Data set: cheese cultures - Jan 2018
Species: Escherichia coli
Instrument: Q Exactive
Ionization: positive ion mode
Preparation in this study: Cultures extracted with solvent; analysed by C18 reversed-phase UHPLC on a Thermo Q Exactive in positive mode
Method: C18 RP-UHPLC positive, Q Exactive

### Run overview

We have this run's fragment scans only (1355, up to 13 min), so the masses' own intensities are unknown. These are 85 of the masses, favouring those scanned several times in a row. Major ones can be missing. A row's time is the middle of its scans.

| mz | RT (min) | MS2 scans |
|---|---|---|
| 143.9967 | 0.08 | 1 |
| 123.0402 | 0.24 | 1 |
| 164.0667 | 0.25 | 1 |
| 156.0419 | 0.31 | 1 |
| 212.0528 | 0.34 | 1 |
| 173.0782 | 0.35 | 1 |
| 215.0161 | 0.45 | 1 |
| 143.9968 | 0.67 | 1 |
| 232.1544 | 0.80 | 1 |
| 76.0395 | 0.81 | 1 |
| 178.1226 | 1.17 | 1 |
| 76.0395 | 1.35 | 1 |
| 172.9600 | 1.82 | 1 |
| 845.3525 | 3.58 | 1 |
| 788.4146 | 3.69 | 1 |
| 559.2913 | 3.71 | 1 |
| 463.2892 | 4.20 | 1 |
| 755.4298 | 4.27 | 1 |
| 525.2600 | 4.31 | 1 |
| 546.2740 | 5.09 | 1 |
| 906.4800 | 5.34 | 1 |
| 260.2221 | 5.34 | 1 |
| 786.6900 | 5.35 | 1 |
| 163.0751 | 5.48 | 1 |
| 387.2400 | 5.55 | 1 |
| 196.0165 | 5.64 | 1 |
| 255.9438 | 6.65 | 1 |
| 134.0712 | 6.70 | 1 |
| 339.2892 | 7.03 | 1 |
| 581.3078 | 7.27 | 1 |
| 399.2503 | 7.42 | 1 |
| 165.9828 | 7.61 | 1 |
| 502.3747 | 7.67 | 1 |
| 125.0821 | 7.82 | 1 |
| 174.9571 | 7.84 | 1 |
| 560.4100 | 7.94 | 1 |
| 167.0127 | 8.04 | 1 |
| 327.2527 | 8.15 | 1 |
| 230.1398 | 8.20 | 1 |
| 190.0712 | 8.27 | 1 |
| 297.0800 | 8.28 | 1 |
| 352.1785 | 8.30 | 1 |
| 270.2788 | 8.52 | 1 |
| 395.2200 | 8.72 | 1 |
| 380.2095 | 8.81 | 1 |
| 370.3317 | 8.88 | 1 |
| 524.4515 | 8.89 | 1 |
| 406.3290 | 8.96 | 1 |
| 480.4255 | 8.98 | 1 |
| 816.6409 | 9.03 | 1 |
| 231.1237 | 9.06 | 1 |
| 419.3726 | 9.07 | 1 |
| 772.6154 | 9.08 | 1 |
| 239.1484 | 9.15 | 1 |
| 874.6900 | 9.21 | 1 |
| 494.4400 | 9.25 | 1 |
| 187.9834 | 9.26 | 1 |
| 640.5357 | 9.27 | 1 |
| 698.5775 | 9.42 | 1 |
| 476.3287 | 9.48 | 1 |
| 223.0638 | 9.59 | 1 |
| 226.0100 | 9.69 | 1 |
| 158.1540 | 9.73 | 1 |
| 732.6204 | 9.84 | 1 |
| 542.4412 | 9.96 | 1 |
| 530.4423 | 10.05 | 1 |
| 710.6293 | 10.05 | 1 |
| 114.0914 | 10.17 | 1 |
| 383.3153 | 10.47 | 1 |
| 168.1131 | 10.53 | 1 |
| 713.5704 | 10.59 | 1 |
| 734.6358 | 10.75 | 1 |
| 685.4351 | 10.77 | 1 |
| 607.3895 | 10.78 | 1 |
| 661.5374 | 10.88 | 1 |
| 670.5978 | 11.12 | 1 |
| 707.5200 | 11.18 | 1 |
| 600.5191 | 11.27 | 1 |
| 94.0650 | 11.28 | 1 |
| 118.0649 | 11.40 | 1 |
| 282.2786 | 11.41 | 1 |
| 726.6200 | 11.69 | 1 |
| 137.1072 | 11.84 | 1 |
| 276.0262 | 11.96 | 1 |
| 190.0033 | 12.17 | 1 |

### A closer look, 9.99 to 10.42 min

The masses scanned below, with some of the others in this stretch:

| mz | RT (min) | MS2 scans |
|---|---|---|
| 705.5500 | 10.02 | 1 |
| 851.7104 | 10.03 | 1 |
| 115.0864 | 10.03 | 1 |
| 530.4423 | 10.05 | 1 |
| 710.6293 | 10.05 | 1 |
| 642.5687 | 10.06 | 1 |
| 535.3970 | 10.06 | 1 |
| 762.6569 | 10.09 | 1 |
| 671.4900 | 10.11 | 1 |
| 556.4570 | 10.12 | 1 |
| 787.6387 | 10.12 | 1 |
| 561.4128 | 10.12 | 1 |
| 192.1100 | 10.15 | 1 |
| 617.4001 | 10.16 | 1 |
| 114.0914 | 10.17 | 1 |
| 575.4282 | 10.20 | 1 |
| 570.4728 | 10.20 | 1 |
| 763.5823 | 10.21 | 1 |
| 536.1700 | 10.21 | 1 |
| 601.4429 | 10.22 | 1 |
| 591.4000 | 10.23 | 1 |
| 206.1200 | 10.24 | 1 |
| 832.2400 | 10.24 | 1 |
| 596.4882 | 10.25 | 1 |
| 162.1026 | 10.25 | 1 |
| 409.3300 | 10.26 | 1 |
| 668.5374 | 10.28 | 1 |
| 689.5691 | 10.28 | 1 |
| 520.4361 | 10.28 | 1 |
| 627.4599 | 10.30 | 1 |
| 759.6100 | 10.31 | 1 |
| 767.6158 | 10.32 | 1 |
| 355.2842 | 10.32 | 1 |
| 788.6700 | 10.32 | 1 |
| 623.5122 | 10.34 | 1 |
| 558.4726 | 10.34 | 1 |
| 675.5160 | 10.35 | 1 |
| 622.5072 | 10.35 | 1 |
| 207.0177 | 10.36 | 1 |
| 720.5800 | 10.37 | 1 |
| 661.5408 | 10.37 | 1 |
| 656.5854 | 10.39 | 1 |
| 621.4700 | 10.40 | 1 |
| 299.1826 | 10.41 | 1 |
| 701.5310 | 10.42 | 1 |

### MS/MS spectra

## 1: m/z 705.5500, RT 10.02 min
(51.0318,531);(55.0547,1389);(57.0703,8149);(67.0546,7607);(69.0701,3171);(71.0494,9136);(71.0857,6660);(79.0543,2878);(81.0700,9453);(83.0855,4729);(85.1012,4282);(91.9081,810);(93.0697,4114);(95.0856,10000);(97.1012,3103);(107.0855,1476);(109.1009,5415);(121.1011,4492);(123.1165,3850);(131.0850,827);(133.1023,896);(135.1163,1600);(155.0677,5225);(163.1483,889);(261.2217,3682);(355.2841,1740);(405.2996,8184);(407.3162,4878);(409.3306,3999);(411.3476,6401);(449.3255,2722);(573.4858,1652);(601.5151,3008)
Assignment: Low-mass fragments fit 163.1483 C12H19+, 135.1163 C10H15+, 131.0850 C10H11+, 123.1165 C9H15+, 121.1011 C9H13+, 109.1009 C8H13+, 107.0855 C8H11+, 97.1012 C7H13+, 95.0856 C7H11+, 93.0697 C7H9+, 85.1012 C6H13+, 83.0855 C6H11+, 81.0700 C6H9+, 79.0543 C6H7+, 71.0857 C5H11+, 71.0494 C4H7O+, 69.0701 C5H9+, 67.0546 C5H7+, 57.0703 C4H9+, 55.0547 C4H7+.

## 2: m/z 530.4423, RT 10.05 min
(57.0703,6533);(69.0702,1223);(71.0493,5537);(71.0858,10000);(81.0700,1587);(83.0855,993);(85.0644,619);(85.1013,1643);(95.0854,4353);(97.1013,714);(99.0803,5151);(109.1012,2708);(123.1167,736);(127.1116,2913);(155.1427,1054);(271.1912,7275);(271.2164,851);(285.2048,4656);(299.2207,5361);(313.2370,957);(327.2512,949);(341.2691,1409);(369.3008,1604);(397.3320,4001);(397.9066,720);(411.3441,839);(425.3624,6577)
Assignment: Tentative composition C30H60NO6+.
Peak formulas, by exact mass: 57.0703 = C4H9+ | 69.0702 = C5H9+ | 71.0493 = C4H7O+ | 71.0858 = C5H11+ | 81.0700 = C6H9+ | 83.0855 = C6H11+ | 85.0644 = C5H9O+ | 85.1013 = C6H13+ | 95.0854 = C7H11+ | 97.1013 = C7H13+ | 99.0803 = C6H11O+ | 109.1012 = C8H13+ | 123.1167 = C9H15+ | 127.1116 = C8H15O+ | 155.1427 = C10H19O+ | 271.1912 = C15H27O4+ | 285.2048 = C16H29O4+ | 299.2207 = C17H31O4+ | 313.2370 = C18H33O4+ | 341.2691 = C20H37O4+ | 369.3008 = C22H41O4+ | 397.3320 = C24H45O4+ | 425.3624 = C26H49O4+

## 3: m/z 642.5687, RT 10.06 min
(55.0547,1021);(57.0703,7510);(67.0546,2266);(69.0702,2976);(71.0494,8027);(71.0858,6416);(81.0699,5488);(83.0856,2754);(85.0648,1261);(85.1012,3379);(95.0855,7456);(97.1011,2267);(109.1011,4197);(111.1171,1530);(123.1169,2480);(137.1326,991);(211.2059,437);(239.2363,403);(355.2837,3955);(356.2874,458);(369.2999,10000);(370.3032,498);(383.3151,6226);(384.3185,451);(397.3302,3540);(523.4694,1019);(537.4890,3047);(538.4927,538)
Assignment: C38H76NO6+; most likely C38H72O6 as [M+NH4]+. No structure assigned. Estimated probability 0.99.
Peak formulas, by exact mass: 55.0547 = C4H7+ | 57.0703 = C4H9+ | 67.0546 = C5H7+ | 69.0702 = C5H9+ | 71.0494 = C4H7O+ | 71.0858 = C5H11+ | 81.0699 = C6H9+ | 83.0856 = C6H11+ | 85.0648 = C5H9O+ | 85.1012 = C6H13+ | 95.0855 = C7H11+ | 97.1011 = C7H13+ | 109.1011 = C8H13+ | 111.1171 = C8H15+ | 123.1169 = C9H15+ | 137.1326 = C10H17+ | 211.2059 = C14H27O+ | 239.2363 = C16H31O+ | 355.2837 = C21H39O4+ | 369.2999 = C22H41O4+ | 383.3151 = C23H43O4+ | 397.3302 = C24H45O4+ | 523.4694 = C33H63O4+ | 537.4890 = C34H65O4+

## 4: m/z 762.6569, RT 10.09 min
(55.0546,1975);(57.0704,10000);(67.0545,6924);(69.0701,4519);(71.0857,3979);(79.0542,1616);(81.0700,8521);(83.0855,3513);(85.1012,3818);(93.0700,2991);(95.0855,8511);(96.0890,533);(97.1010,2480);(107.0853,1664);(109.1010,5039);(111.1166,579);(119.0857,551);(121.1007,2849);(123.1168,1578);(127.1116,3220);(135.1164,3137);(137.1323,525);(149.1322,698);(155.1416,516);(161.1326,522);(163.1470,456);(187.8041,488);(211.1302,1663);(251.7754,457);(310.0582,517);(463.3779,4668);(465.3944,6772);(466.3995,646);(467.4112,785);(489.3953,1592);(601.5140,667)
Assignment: triacylglycerol; TG 44:3; C47H84O6; [M+NH4]+.
Peak formulas, by exact mass: 55.0546 = C4H7+ | 57.0704 = C4H9+ | 67.0545 = C5H7+ | 69.0701 = C5H9+ | 71.0857 = C5H11+ | 79.0542 = C6H7+ | 81.0700 = C6H9+ | 83.0855 = C6H11+ | 85.1012 = C6H13+ | 93.0700 = C7H9+ | 95.0855 = C7H11+ | 97.1010 = C7H13+ | 107.0853 = C8H11+ | 109.1010 = C8H13+ | 111.1166 = C8H15+ | 119.0857 = C9H11+ | 121.1007 = C9H13+ | 123.1168 = C9H15+ | 127.1116 = C8H15O+ | 135.1164 = C10H15+ | 137.1323 = C10H17+ | 149.1322 = C11H17+ | 161.1326 = C12H17+ | 463.3779 = C29H51O4+ | 465.3944 = C29H53O4+ | 467.4112 = C29H55O4+ | 489.3953 = C31H53O4+

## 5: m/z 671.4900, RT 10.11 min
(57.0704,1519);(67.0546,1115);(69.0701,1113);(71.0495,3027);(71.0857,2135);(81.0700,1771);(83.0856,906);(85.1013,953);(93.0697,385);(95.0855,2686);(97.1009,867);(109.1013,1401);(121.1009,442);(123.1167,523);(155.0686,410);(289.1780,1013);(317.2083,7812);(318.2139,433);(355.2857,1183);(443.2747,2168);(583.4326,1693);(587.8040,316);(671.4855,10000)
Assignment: Low-mass fragments fit 123.1167 C9H15+, 121.1009 C9H13+, 109.1013 C8H13+, 97.1009 C7H13+, 95.0855 C7H11+, 85.1013 C6H13+, 83.0856 C6H11+, 81.0700 C6H9+, 71.0857 C5H11+, 71.0495 C4H7O+, 69.0701 C5H9+, 67.0546 C5H7+, 57.0704 C4H9+.

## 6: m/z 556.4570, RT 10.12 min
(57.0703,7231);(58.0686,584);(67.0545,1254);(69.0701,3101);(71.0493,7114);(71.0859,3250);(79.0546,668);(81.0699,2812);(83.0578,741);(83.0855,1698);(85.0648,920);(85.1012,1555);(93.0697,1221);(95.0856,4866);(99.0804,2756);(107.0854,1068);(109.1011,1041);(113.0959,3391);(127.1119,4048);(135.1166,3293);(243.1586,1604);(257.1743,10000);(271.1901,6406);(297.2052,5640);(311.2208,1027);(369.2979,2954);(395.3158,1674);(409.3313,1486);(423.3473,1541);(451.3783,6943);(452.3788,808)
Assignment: Tentative composition C32H62NO6+.
Peak formulas, by exact mass: 57.0703 = C4H9+ | 67.0545 = C5H7+ | 69.0701 = C5H9+ | 71.0493 = C4H7O+ | 71.0859 = C5H11+ | 79.0546 = C6H7+ | 81.0699 = C6H9+ | 83.0855 = C6H11+ | 85.0648 = C5H9O+ | 85.1012 = C6H13+ | 93.0697 = C7H9+ | 95.0856 = C7H11+ | 99.0804 = C6H11O+ | 107.0854 = C8H11+ | 109.1011 = C8H13+ | 113.0959 = C7H13O+ | 127.1119 = C8H15O+ | 135.1166 = C10H15+ | 243.1586 = C13H23O4+ | 257.1743 = C14H25O4+ | 271.1901 = C15H27O4+ | 297.2052 = C17H29O4+ | 311.2208 = C18H31O4+ | 369.2979 = C22H41O4+ | 395.3158 = C24H43O4+ | 409.3313 = C25H45O4+ | 423.3473 = C26H47O4+ | 451.3783 = C28H51O4+

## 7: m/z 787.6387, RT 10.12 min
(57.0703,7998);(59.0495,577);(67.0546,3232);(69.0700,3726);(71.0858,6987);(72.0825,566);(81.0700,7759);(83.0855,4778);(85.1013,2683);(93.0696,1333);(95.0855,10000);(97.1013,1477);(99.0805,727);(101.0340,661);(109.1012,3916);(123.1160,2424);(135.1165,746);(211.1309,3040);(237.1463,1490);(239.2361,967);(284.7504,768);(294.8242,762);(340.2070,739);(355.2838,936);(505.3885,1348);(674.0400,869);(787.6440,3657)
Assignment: C47H88NaO7+; most likely C47H88O7 as [M+Na]+. No structure assigned. Estimated probability 0.79. Likely class: Glycerolipids.
Peak formulas, by exact mass: 57.0703 = C4H9+ | 59.0495 = C3H7O+ | 67.0546 = C5H7+ | 69.0700 = C5H9+ | 71.0858 = C5H11+ | 81.0700 = C6H9+ | 83.0855 = C6H11+ | 85.1013 = C6H13+ | 93.0696 = C7H9+ | 95.0855 = C7H11+ | 97.1013 = C7H13+ | 99.0805 = C6H11O+ | 109.1012 = C8H13+ | 123.1160 = C9H15+ | 135.1165 = C10H15+ | 211.1309 = C10H20NaO3+ | 237.1463 = C12H22NaO3+ | 239.2361 = C16H31O+ | 355.2838 = C21H39O4+ | 787.6440 = C47H88NaO7+ (precursor)

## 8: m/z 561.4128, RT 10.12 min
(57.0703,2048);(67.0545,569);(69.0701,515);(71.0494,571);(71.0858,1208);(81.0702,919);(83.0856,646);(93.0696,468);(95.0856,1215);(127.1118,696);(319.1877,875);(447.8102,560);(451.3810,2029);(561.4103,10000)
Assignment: Tentative composition C32H58NaO6+.
Peak formulas, by exact mass: 57.0703 = C4H9+ | 67.0545 = C5H7+ | 69.0701 = C5H9+ | 71.0494 = C4H7O+ | 71.0858 = C5H11+ | 81.0702 = C6H9+ | 83.0856 = C6H11+ | 93.0696 = C7H9+ | 95.0856 = C7H11+ | 127.1118 = C8H15O+ | 319.1877 = C17H28NaO4+ | 561.4103 = C32H58NaO6+ (precursor)

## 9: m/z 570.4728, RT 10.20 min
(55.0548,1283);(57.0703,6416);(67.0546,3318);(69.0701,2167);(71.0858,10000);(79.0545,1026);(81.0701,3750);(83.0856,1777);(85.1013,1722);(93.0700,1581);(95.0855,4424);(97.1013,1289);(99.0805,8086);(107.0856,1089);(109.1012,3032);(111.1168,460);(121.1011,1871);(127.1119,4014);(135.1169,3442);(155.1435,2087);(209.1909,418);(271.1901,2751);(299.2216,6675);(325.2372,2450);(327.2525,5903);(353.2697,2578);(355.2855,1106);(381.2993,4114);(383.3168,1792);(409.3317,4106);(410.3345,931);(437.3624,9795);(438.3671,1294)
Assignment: triacylglycerol; TG 30:1; C33H60O6; [M+NH4]+. Sum composition; the individual chains are not resolved.
Peak formulas, by exact mass: 55.0548 = C4H7+ | 57.0703 = C4H9+ | 67.0546 = C5H7+ | 69.0701 = C5H9+ | 71.0858 = C5H11+ | 79.0545 = C6H7+ | 81.0701 = C6H9+ | 83.0856 = C6H11+ | 85.1013 = C6H13+ | 93.0700 = C7H9+ | 95.0855 = C7H11+ | 97.1013 = C7H13+ | 99.0805 = C6H11O+ | 107.0856 = C8H11+ | 109.1012 = C8H13+ | 111.1168 = C8H15+ | 121.1011 = C9H13+ | 127.1119 = C8H15O+ | 135.1169 = C10H15+ | 155.1435 = C10H19O+ | 209.1909 = C14H25O+ | 271.1901 = C15H27O4+ | 299.2216 = C17H31O4+ | 325.2372 = C19H33O4+ | 327.2525 = C19H35O4+ | 353.2697 = C21H37O4+ | 355.2855 = C21H39O4+ | 381.2993 = C23H41O4+ | 383.3168 = C23H43O4+ | 409.3317 = C25H45O4+ | 437.3624 = C27H49O4+

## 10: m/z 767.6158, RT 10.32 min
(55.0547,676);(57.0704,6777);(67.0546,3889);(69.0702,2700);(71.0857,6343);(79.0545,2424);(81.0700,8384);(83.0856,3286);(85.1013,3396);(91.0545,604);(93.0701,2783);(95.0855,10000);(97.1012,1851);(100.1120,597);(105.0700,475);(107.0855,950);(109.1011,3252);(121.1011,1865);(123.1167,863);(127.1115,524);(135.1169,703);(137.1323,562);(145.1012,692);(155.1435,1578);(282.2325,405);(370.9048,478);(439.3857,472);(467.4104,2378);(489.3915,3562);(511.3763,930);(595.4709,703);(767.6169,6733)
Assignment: C47H84NaO6+; most likely C47H84O6 as [M+Na]+. No structure assigned. Estimated probability 0.94.
Peak formulas, by exact mass: 55.0547 = C4H7+ | 57.0704 = C4H9+ | 67.0546 = C5H7+ | 69.0702 = C5H9+ | 71.0857 = C5H11+ | 79.0545 = C6H7+ | 81.0700 = C6H9+ | 83.0856 = C6H11+ | 85.1013 = C6H13+ | 91.0545 = C7H7+ | 93.0701 = C7H9+ | 95.0855 = C7H11+ | 97.1012 = C7H13+ | 105.0700 = C8H9+ | 107.0855 = C8H11+ | 109.1011 = C8H13+ | 121.1011 = C9H13+ | 123.1167 = C9H15+ | 127.1115 = C8H15O+ | 135.1169 = C10H15+ | 137.1323 = C10H17+ | 145.1012 = C11H13+ | 155.1435 = C10H19O+ | 467.4104 = C29H55O4+ | 511.3763 = C31H52NaO4+ | 595.4709 = C37H64NaO4+ | 767.6169 = C47H84NaO6+ (precursor)

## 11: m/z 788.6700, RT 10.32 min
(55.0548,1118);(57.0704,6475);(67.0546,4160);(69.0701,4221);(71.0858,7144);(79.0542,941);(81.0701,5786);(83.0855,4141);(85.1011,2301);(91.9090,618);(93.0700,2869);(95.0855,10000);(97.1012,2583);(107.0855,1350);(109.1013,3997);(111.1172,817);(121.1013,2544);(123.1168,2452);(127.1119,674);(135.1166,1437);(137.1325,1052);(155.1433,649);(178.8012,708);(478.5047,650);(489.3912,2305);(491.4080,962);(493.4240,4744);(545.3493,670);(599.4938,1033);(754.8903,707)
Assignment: Tentative composition C47H91NNaO6+. Another ion of the same compound would help confirm this. Estimated probability 0.79.
Peak formulas, by exact mass: 55.0548 = C4H7+ | 57.0704 = C4H9+ | 67.0546 = C5H7+ | 69.0701 = C5H9+ | 71.0858 = C5H11+ | 79.0542 = C6H7+ | 81.0701 = C6H9+ | 83.0855 = C6H11+ | 85.1011 = C6H13+ | 93.0700 = C7H9+ | 95.0855 = C7H11+ | 97.1012 = C7H13+ | 107.0855 = C8H11+ | 109.1013 = C8H13+ | 111.1172 = C8H15+ | 121.1013 = C9H13+ | 123.1168 = C9H15+ | 127.1119 = C8H15O+ | 135.1166 = C10H15+ | 137.1325 = C10H17+ | 155.1433 = C10H19O+ | 489.3912 = C29H54NaO4+

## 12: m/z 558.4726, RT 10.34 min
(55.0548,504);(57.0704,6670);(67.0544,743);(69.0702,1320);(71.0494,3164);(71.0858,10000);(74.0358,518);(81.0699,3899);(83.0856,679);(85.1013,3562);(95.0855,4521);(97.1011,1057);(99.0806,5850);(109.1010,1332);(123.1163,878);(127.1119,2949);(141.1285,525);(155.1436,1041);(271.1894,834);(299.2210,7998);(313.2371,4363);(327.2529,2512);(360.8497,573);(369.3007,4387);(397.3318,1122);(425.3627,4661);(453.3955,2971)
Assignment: Composition C32H64NO6+; not identified further. Estimated probability 0.99.
Peak formulas, by exact mass: 55.0548 = C4H7+ | 57.0704 = C4H9+ | 67.0544 = C5H7+ | 69.0702 = C5H9+ | 71.0494 = C4H7O+ | 71.0858 = C5H11+ | 81.0699 = C6H9+ | 83.0856 = C6H11+ | 85.1013 = C6H13+ | 95.0855 = C7H11+ | 97.1011 = C7H13+ | 99.0806 = C6H11O+ | 109.1010 = C8H13+ | 123.1163 = C9H15+ | 127.1119 = C8H15O+ | 155.1436 = C10H19O+ | 271.1894 = C15H27O4+ | 299.2210 = C17H31O4+ | 313.2371 = C18H33O4+ | 327.2529 = C19H35O4+ | 369.3007 = C22H41O4+ | 397.3318 = C24H45O4+ | 425.3627 = C26H49O4+

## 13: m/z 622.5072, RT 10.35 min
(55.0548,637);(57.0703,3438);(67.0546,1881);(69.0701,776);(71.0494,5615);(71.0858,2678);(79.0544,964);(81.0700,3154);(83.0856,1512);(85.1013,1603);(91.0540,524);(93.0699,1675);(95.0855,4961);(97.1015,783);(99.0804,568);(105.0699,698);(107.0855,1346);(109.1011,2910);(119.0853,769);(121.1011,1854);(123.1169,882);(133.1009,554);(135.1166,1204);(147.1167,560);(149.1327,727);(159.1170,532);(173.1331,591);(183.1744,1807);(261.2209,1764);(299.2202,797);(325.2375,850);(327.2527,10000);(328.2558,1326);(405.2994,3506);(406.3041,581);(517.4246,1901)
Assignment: Tentative composition C37H68NO6+.
Peak formulas, by exact mass: 55.0548 = C4H7+ | 57.0703 = C4H9+ | 67.0546 = C5H7+ | 69.0701 = C5H9+ | 71.0494 = C4H7O+ | 71.0858 = C5H11+ | 79.0544 = C6H7+ | 81.0700 = C6H9+ | 83.0856 = C6H11+ | 85.1013 = C6H13+ | 91.0540 = C7H7+ | 93.0699 = C7H9+ | 95.0855 = C7H11+ | 97.1015 = C7H13+ | 99.0804 = C6H11O+ | 105.0699 = C8H9+ | 107.0855 = C8H11+ | 109.1011 = C8H13+ | 119.0853 = C9H11+ | 121.1011 = C9H13+ | 123.1169 = C9H15+ | 133.1009 = C10H13+ | 135.1166 = C10H15+ | 147.1167 = C11H15+ | 149.1327 = C11H17+ | 159.1170 = C12H15+ | 173.1331 = C13H17+ | 183.1744 = C12H23O+ | 261.2209 = C18H29O+ | 299.2202 = C17H31O4+ | 325.2375 = C19H33O4+ | 327.2527 = C19H35O4+ | 405.2994 = C25H41O4+ | 517.4246 = C33H57O4+

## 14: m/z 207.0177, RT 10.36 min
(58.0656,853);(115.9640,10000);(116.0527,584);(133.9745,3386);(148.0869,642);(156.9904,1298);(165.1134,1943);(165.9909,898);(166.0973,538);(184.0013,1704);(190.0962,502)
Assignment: Low-mass fragments fit 58.0656 C3H8N+.

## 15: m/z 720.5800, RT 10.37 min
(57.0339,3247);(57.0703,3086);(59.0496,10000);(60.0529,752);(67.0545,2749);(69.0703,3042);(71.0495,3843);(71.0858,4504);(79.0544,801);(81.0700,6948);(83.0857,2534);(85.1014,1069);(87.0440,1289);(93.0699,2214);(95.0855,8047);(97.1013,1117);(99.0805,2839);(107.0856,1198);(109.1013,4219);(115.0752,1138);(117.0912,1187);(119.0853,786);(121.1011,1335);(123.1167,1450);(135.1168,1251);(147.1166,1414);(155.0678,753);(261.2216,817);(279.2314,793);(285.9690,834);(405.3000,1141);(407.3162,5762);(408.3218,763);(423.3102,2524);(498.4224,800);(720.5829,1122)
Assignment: Low-mass fragments fit 147.1166 C11H15+, 135.1168 C10H15+, 123.1167 C9H15+, 121.1011 C9H13+, 119.0853 C9H11+, 117.0912 C6H13O2+, 115.0752 C6H11O2+, 109.1013 C8H13+, 107.0856 C8H11+, 99.0805 C6H11O+, 97.1013 C7H13+, 95.0855 C7H11+, 93.0699 C7H9+, 87.0440 C4H7O2+, 85.1014 C6H13+, 83.0857 C6H11+, 81.0700 C6H9+, 79.0544 C6H7+, 71.0858 C5H11+, 71.0495 C4H7O+, 69.0703 C5H9+, 67.0545 C5H7+, 59.0496 C3H7O+, 57.0703 C4H9+, 57.0339 C3H5O+. Tentative formulas, best first: C43H78NO7+, score 0.11.

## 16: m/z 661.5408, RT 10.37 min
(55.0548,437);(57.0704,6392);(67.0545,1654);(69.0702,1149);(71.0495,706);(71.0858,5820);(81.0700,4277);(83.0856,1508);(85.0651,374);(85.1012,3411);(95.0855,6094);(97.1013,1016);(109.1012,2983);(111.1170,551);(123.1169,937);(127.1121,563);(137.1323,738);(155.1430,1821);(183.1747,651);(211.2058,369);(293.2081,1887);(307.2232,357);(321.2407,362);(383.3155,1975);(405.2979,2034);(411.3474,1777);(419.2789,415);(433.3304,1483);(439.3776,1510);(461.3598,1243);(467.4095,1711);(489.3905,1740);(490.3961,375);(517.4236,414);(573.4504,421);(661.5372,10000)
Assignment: C39H74NaO6+; most likely C39H74O6 as [M+Na]+. No structure assigned. Estimated probability 0.97.
Peak formulas, by exact mass: 55.0548 = C4H7+ | 57.0704 = C4H9+ | 67.0545 = C5H7+ | 69.0702 = C5H9+ | 71.0495 = C4H7O+ | 71.0858 = C5H11+ | 81.0700 = C6H9+ | 83.0856 = C6H11+ | 85.0651 = C5H9O+ | 85.1012 = C6H13+ | 95.0855 = C7H11+ | 97.1013 = C7H13+ | 109.1012 = C8H13+ | 111.1170 = C8H15+ | 123.1169 = C9H15+ | 127.1121 = C8H15O+ | 137.1323 = C10H17+ | 155.1430 = C10H19O+ | 183.1747 = C12H23O+ | 211.2058 = C14H27O+ | 293.2081 = C16H30NaO3+ | 307.2232 = C17H32NaO3+ | 383.3155 = C23H43O4+ | 405.2979 = C23H42NaO4+ | 411.3474 = C25H47O4+ | 433.3304 = C25H46NaO4+ | 461.3598 = C27H50NaO4+ | 467.4095 = C29H55O4+ | 489.3905 = C29H54NaO4+ | 517.4236 = C31H58NaO4+ | 573.4504 = C34H62NaO5+ | 661.5372 = C39H74NaO6+ (precursor)

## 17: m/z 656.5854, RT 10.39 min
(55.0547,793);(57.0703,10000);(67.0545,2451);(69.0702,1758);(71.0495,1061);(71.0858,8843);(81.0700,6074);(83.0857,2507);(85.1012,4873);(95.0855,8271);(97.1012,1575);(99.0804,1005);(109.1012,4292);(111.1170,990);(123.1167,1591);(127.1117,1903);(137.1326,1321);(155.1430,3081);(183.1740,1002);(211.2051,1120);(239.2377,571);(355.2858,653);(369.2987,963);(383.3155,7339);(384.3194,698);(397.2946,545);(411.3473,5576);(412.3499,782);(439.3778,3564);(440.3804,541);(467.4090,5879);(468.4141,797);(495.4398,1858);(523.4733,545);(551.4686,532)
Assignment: Appears at about the same time as scan 16, and together they fit one molecule, C39H74O6, as [M+Na]+ there and [M+NH4]+ here. triacylglycerol; TG 36:0; C39H74O6; [M+NH4]+. Sum composition; the individual chains are not resolved.
Peak formulas, by exact mass: 55.0547 = C4H7+ | 57.0703 = C4H9+ | 67.0545 = C5H7+ | 69.0702 = C5H9+ | 71.0495 = C4H7O+ | 71.0858 = C5H11+ | 81.0700 = C6H9+ | 83.0857 = C6H11+ | 85.1012 = C6H13+ | 95.0855 = C7H11+ | 97.1012 = C7H13+ | 99.0804 = C6H11O+ | 109.1012 = C8H13+ | 111.1170 = C8H15+ | 123.1167 = C9H15+ | 127.1117 = C8H15O+ | 137.1326 = C10H17+ | 155.1430 = C10H19O+ | 183.1740 = C12H23O+ | 211.2051 = C14H27O+ | 239.2377 = C16H31O+ | 355.2858 = C21H39O4+ | 369.2987 = C22H41O4+ | 383.3155 = C23H43O4+ | 411.3473 = C25H47O4+ | 439.3778 = C27H51O4+ | 467.4090 = C29H55O4+ | 495.4398 = C31H59O4+ | 523.4733 = C33H63O4+

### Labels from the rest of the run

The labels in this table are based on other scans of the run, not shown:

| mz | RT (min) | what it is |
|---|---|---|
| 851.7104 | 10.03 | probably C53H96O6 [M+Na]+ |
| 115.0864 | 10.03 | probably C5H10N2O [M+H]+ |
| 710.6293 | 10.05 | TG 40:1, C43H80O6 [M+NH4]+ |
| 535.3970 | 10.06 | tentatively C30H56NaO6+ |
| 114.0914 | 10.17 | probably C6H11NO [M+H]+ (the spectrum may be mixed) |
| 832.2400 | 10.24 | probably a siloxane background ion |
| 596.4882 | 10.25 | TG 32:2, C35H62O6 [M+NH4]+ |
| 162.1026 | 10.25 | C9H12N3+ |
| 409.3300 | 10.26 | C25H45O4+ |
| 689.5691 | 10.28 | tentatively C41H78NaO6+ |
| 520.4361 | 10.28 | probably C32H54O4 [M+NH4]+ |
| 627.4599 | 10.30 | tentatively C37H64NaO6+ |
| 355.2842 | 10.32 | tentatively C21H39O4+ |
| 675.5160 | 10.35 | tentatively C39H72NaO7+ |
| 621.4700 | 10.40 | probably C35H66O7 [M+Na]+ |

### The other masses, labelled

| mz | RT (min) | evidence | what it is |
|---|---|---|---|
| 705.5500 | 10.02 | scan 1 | no label |
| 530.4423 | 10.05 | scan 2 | tentatively C30H60NO6+ |
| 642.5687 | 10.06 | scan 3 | probably C38H72O6 [M+NH4]+ |
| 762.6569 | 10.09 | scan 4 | TG 44:3, C47H84O6 [M+NH4]+ |
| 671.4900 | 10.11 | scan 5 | no label |
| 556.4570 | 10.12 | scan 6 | tentatively C32H62NO6+ |
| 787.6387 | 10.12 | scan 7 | probably C47H88O7 [M+Na]+ |
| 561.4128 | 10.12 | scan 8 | tentatively C32H58NaO6+ |
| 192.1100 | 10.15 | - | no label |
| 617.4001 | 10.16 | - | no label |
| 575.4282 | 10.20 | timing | probably [M+Na]+ of the molecule that gives 570.4728 (TG 30:1) |
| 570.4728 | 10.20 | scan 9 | TG 30:1, C33H60O6 [M+NH4]+ |
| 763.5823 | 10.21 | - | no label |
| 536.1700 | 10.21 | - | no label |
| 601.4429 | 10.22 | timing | probably [M+Na]+ of the molecule that gives 596.4882 (TG 32:2) |
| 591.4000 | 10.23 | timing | probably [M+K]+ of the molecule that gives 570.4728 (TG 30:1) |
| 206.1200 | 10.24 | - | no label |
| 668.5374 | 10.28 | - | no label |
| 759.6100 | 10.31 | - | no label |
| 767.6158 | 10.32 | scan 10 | probably C47H84O6 [M+Na]+ |
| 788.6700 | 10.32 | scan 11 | tentatively C47H91NNaO6+ |
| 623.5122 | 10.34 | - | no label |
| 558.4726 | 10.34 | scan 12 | C32H64NO6+ |
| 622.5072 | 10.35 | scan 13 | tentatively C37H68NO6+ |
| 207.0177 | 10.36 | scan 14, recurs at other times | no label (perhaps background, or a peak's tail) |
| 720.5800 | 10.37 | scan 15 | no label |
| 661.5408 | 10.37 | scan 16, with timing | probably [M+Na]+ of the molecule that gives 656.5854 (TG 36:0) |
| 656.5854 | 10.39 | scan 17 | TG 36:0, C39H74O6 [M+NH4]+ |
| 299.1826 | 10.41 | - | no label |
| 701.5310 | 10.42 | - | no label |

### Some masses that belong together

- At 10.20 min, 3 masses probably come from one molecule, TG 30:1 (C33H60O6): 570.4728 [M+NH4]+, 575.4282 [M+Na]+ and 591.4000 [M+K]+.
- At 10.25 min, 2 masses probably come from one molecule, TG 32:2 (C35H62O6): 596.4882 [M+NH4]+ and 601.4429 [M+Na]+.
- At 10.39 min, 2 masses probably come from one molecule, TG 36:0 (C39H74O6): 656.5854 [M+NH4]+ and 661.5408 [M+Na]+.